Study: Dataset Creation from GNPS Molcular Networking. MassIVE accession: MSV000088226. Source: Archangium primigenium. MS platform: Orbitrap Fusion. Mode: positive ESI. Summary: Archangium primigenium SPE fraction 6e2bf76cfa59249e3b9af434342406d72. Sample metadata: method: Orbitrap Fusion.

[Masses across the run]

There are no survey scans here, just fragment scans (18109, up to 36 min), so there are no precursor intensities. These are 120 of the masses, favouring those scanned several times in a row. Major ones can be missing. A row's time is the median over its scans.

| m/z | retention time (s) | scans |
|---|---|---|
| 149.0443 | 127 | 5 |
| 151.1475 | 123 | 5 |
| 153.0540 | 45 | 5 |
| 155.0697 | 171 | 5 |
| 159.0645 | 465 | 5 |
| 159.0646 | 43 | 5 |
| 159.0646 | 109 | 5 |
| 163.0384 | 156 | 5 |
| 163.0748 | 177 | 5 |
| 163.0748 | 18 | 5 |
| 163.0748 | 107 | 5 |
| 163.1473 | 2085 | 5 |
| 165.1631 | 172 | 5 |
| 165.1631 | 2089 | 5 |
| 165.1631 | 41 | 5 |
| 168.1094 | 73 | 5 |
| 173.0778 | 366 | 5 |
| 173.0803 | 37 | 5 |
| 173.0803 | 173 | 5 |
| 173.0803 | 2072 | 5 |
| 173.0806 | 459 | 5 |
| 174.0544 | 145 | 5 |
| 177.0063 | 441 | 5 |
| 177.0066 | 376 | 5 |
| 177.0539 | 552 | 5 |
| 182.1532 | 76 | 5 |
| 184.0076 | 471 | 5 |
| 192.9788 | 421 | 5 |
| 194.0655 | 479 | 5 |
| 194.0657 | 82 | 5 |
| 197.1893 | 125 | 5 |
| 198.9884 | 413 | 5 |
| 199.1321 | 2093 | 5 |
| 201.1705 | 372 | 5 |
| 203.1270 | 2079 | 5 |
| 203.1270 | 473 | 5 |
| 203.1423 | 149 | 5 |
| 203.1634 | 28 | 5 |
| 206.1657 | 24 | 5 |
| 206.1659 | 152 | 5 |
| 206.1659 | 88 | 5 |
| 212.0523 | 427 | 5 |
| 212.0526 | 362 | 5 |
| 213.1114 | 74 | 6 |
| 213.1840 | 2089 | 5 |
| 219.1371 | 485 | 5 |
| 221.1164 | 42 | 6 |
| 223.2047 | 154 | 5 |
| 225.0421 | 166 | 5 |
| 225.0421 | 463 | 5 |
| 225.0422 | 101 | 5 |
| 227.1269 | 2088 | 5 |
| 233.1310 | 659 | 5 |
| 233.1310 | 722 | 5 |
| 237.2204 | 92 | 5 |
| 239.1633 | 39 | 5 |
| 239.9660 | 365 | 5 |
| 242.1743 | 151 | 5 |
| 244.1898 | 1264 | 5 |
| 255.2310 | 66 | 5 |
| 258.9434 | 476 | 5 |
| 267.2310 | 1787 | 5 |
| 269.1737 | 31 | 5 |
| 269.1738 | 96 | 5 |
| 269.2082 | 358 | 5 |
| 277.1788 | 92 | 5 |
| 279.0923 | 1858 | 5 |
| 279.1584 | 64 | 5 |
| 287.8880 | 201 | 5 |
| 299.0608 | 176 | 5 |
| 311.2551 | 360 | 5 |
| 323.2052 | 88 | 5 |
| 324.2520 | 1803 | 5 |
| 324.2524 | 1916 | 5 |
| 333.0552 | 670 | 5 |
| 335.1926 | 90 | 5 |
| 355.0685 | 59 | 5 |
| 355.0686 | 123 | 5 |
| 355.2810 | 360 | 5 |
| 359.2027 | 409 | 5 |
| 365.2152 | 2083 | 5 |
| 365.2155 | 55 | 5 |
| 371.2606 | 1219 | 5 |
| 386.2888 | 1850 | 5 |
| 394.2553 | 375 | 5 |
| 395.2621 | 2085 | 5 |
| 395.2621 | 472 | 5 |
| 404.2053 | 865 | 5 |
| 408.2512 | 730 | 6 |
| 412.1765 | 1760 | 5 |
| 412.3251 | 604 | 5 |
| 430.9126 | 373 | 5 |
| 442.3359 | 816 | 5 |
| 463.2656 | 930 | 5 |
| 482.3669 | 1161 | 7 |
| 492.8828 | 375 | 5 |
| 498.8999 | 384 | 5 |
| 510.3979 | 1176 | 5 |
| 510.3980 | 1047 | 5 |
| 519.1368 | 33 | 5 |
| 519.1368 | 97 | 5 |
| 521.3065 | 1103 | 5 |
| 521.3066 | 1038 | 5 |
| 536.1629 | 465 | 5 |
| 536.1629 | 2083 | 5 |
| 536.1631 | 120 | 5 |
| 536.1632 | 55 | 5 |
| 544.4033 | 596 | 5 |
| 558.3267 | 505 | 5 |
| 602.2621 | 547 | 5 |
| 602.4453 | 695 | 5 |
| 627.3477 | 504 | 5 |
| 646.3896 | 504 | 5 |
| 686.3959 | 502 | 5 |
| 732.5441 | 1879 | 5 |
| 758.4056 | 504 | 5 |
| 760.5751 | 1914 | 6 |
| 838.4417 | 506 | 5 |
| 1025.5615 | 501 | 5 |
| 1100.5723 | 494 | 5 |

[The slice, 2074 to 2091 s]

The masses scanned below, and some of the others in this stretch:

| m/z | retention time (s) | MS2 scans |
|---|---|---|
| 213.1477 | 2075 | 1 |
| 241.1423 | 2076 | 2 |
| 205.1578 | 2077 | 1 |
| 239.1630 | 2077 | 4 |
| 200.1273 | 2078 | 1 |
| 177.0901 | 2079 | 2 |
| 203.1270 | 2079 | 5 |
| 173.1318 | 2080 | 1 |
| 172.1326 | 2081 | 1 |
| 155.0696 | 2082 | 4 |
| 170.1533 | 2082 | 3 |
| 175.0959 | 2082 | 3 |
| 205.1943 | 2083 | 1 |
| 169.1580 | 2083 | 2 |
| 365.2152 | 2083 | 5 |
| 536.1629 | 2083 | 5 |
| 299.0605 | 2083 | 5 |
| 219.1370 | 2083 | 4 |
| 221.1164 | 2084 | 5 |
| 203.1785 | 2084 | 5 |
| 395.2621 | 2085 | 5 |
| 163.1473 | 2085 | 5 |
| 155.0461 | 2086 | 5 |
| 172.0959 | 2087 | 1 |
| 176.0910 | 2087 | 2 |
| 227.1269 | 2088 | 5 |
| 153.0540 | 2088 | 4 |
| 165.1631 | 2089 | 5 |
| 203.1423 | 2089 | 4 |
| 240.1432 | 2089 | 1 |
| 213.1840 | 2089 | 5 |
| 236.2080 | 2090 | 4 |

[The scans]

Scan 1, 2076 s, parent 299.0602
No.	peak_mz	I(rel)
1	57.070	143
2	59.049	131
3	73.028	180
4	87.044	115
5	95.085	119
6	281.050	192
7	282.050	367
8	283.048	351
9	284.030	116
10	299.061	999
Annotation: Neutral losses: H2O to 281.050. Low-mass fragments fit 95.085 C7H11+, 87.044 C4H7O2+, 73.028 C3H5O2+, 59.049 C3H7O+, 57.070 C4H9+.

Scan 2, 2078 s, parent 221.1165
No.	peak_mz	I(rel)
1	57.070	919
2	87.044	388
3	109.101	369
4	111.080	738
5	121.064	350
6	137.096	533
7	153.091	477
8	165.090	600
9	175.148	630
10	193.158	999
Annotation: Ion C13H17O3+, likely [M+H]+ of C13H16O3; structure open. (p = 0.85).
Peaks: m/z 165.090 C10H13O2+ loss of C3H4O; m/z 153.091 C9H13O2+ loss of C4H4O; m/z 137.096 C9H13O+ loss of C4H4O2; m/z 121.064 C8H9O+; m/z 111.080 C7H11O+; m/z 109.101 C8H13+; m/z 87.044 C4H7O2+; m/z 57.070 C4H9+

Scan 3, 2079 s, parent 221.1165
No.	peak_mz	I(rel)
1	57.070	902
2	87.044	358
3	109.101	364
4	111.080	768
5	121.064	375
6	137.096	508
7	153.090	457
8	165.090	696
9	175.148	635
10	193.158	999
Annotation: Ion C13H17O3+, likely [M+H]+ of C13H16O3; structure open. (p = 0.85).
Peaks: m/z 165.090 C10H13O2+ loss of C3H4O; m/z 153.090 C9H13O2+ loss of C4H4O; m/z 137.096 C9H13O+ loss of C4H4O2; m/z 121.064 C8H9O+; m/z 111.080 C7H11O+; m/z 109.101 C8H13+; m/z 87.044 C4H7O2+; m/z 57.070 C4H9+

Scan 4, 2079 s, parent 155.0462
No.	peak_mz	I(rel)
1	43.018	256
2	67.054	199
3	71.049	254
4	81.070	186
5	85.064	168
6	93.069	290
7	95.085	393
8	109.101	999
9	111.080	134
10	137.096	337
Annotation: Low-mass fragments fit 71.049 C4H7O+, 67.054 C5H7+, 43.018 C2H3O+.

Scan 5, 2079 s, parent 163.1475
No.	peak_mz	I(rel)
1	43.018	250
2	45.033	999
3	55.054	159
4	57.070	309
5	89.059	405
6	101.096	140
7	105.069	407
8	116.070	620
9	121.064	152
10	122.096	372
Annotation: Best ion formula, uncertain: C12H19+. May be an in-source fragment. Some main peaks are unassigned, so the spectrum may be mixed.

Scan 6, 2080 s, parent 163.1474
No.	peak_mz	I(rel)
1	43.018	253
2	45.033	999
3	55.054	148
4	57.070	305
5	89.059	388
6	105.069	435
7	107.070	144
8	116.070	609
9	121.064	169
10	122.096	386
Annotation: Best ion formula, uncertain: C12H19+. May be an in-source fragment. Some main peaks are unassigned, so the spectrum may be mixed.

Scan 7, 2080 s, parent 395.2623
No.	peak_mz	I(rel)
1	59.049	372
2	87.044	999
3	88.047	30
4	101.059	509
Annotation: Ion C19H39O8+, likely [M+H]+ of C19H38O8; structure open. (p = 0.75).
Peaks: m/z 101.059 C5H9O2+; m/z 87.044 C4H7O2+; m/z 59.049 C3H7O+

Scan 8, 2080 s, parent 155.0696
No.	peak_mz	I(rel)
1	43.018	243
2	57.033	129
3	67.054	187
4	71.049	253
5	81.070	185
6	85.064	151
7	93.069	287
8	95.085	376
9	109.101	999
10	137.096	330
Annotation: Ion C8H11O3+, likely [M+H]+ of C8H10O3; structure open. (p = 0.73).
Peaks: m/z 93.069 C7H9+ loss of CH2O3; m/z 85.064 C5H9O+ loss of C3H2O2; m/z 81.070 C6H9+ loss of C2H2O3; m/z 71.049 C4H7O+ loss of C4H4O2; m/z 67.054 C5H7+ loss of C3H4O3; m/z 57.033 C3H5O+ loss of C5H6O2; m/z 43.018 C2H3O+

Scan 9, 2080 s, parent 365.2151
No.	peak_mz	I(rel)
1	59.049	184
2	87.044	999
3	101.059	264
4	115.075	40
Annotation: Best ion formula, uncertain: C17H33O8+. Another ion of the same compound would help confirm this. (p = 0.87).
Peaks: m/z 101.059 C5H9O2+; m/z 87.044 C4H7O2+; m/z 59.049 C3H7O+

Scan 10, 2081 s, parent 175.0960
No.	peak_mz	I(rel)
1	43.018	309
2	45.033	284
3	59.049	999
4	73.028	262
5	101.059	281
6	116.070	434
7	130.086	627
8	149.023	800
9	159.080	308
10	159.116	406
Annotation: Ion C8H15O4+, likely [M+H]+ of C8H14O4; structure open. Some main peaks are unassigned, so the spectrum may be mixed.

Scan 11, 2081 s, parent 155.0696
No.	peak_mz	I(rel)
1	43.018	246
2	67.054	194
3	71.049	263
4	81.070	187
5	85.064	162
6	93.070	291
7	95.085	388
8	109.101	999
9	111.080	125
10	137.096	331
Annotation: Ion C8H11O3+, likely [M+H]+ of C8H10O3; structure open. (p = 0.79).
Peaks: m/z 111.080 C7H11O+ loss of CO2; m/z 93.070 C7H9+ loss of CH2O3; m/z 85.064 C5H9O+ loss of C3H2O2; m/z 81.070 C6H9+ loss of C2H2O3; m/z 71.049 C4H7O+ loss of C4H4O2; m/z 67.054 C5H7+ loss of C3H4O3; m/z 43.018 C2H3O+

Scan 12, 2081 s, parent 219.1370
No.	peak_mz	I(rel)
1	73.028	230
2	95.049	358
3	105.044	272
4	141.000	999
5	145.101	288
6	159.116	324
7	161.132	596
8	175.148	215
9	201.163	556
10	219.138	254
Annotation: Ion C14H19O2+, likely [M+H]+ of C14H18O2; structure open. (p = 0.78).
Peaks: m/z 219.138 precursor; m/z 175.148 C13H19+ loss of CO2; m/z 161.132 C12H17+ loss of C2H2O2; m/z 159.116 C12H15+ loss of C2H4O2; m/z 145.101 C11H13+ loss of C3H6O2; m/z 95.049 C6H7O+; m/z 73.028 C3H5O2+

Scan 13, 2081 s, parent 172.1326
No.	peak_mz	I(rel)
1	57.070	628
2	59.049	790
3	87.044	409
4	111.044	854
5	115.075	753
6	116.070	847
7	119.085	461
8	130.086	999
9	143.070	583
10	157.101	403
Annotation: Composition C9H18NO2+; not identified further. This scan alone may not settle the call. (p = 0.98).
Peaks: m/z 119.085 C9H11+ loss of 2 H2O + NH3; m/z 115.075 C6H11O2+ loss of C3H7N; m/z 87.044 C4H7O2+ loss of C5H11N; m/z 59.049 C3H7O+; m/z 57.070 C4H9+

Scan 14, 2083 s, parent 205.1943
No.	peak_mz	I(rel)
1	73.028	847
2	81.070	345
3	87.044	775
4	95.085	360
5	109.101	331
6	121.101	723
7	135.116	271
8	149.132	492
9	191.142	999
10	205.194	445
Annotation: Composition C15H25+; not identified further. (p = 1.00).
Peaks: m/z 205.194 precursor; m/z 149.132 C11H17+ loss of C4H8; m/z 135.116 C10H15+ loss of C5H10; m/z 121.101 C9H13+ loss of C6H12; m/z 109.101 C8H13+ loss of C7H12; m/z 95.085 C7H11+; m/z 81.070 C6H9+

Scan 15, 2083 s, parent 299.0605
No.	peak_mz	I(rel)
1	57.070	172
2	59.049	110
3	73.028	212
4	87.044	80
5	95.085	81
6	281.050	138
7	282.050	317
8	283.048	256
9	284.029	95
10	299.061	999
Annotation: Neutral losses: H2O to 281.050. Low-mass fragments fit 95.085 C7H11+, 87.044 C4H7O2+, 73.028 C3H5O2+, 59.049 C3H7O+, 57.070 C4H9+.

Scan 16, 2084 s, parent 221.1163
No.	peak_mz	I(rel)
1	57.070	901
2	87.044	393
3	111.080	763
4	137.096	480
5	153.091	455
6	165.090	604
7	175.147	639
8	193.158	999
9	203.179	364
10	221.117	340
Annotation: Ion C13H17O3+, likely [M+H]+ of C13H16O3; structure open. (p = 0.85).
Peaks: m/z 221.117 precursor; m/z 165.090 C10H13O2+ loss of C3H4O; m/z 153.091 C9H13O2+ loss of C4H4O; m/z 137.096 C9H13O+ loss of C4H4O2; m/z 111.080 C7H11O+; m/z 87.044 C4H7O2+; m/z 57.070 C4H9+

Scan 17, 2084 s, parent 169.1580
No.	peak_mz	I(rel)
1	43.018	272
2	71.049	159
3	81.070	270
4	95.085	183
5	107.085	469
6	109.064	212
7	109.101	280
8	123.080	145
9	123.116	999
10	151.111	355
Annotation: Ion C11H21O+, likely [M+H]+ of C11H20O; structure open. (p = 0.88).
Peaks: m/z 123.116 C9H15+ loss of C2H6O; m/z 109.101 C8H13+ loss of C3H8O; m/z 107.085 C8H11+; m/z 95.085 C7H11+ loss of C4H10O; m/z 81.070 C6H9+ loss of C5H12O; m/z 71.049 C4H7O+ loss of C7H14; m/z 43.018 C2H3O+

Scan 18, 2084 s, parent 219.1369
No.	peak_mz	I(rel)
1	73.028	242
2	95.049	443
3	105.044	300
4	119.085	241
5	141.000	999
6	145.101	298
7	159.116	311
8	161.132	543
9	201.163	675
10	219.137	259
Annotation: Ion C14H19O2+, likely [M+H]+ of C14H18O2; structure open. (p = 0.78).
Peaks: m/z 219.137 precursor; m/z 161.132 C12H17+ loss of C2H2O2; m/z 159.116 C12H15+ loss of C2H4O2; m/z 145.101 C11H13+ loss of C3H6O2; m/z 119.085 C9H11+; m/z 95.049 C6H7O+; m/z 73.028 C3H5O2+

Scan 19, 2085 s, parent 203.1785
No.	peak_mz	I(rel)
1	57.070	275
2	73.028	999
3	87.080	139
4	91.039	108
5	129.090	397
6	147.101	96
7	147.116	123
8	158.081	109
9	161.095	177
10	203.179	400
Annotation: Best ion formula, uncertain: C15H23+. Some main peaks are unassigned, so the spectrum may be mixed.

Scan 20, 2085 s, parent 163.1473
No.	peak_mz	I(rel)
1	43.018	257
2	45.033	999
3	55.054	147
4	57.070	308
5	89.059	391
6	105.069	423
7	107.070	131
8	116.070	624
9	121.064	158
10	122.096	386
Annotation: Best ion formula, uncertain: C12H19+. May be an in-source fragment. Some main peaks are unassigned, so the spectrum may be mixed.

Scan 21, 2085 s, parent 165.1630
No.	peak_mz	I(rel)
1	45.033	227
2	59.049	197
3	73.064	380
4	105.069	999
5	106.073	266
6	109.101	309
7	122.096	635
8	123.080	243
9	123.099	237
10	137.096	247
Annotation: Best ion formula, uncertain: C12H21+. Some main peaks are unassigned, so the spectrum may be mixed.

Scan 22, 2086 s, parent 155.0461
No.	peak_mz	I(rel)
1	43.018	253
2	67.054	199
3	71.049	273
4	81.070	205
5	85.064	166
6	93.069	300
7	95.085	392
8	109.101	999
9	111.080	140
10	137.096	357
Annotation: Best ion formula, uncertain: C4H12O4P+. May be an in-source fragment. Some main peaks are unassigned, so the spectrum may be mixed.

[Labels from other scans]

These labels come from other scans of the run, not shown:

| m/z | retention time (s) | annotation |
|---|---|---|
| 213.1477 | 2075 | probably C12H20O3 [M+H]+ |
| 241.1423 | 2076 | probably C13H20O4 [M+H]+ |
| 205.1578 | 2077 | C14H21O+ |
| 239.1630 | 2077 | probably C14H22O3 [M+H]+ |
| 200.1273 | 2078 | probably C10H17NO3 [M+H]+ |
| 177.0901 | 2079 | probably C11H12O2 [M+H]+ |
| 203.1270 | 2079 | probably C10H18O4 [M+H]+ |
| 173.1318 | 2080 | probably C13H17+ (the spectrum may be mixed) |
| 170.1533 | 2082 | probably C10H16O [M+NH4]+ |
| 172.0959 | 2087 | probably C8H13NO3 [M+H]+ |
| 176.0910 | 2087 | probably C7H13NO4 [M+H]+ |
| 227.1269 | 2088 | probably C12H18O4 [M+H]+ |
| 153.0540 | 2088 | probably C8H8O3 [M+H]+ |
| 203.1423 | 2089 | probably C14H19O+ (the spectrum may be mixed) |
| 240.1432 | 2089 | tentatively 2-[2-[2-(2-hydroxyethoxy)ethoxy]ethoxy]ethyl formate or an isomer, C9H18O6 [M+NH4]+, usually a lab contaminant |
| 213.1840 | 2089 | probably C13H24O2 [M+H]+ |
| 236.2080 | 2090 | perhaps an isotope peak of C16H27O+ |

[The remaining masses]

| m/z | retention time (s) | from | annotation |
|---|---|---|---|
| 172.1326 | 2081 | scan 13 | probably C9H18NO2+ |
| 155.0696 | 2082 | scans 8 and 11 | probably C8H10O3 [M+H]+ |
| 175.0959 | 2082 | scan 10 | probably C8H14O4 [M+H]+ (the spectrum may be mixed) |
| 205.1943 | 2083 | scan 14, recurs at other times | C15H25+ (perhaps background, or a peak's tail) |
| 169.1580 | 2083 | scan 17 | probably C11H20O [M+H]+ |
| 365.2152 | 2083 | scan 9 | tentatively C17H33O8+ |
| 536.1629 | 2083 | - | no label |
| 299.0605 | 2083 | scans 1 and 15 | no label |
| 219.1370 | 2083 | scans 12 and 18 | probably C14H18O2 [M+H]+ |
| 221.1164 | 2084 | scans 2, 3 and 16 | probably C13H16O3 [M+H]+ |
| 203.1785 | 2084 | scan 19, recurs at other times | tentatively C15H23+ (the spectrum may be mixed) (perhaps background, or a peak's tail) |
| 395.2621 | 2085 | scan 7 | probably C19H38O8 [M+H]+ |
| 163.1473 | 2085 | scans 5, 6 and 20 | tentatively C12H19+ (the spectrum may be mixed) |
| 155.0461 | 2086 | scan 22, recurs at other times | tentatively C4H12O4P+ (the spectrum may be mixed) (perhaps background, or a peak's tail) |
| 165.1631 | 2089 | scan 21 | tentatively C12H21+ (the spectrum may be mixed) |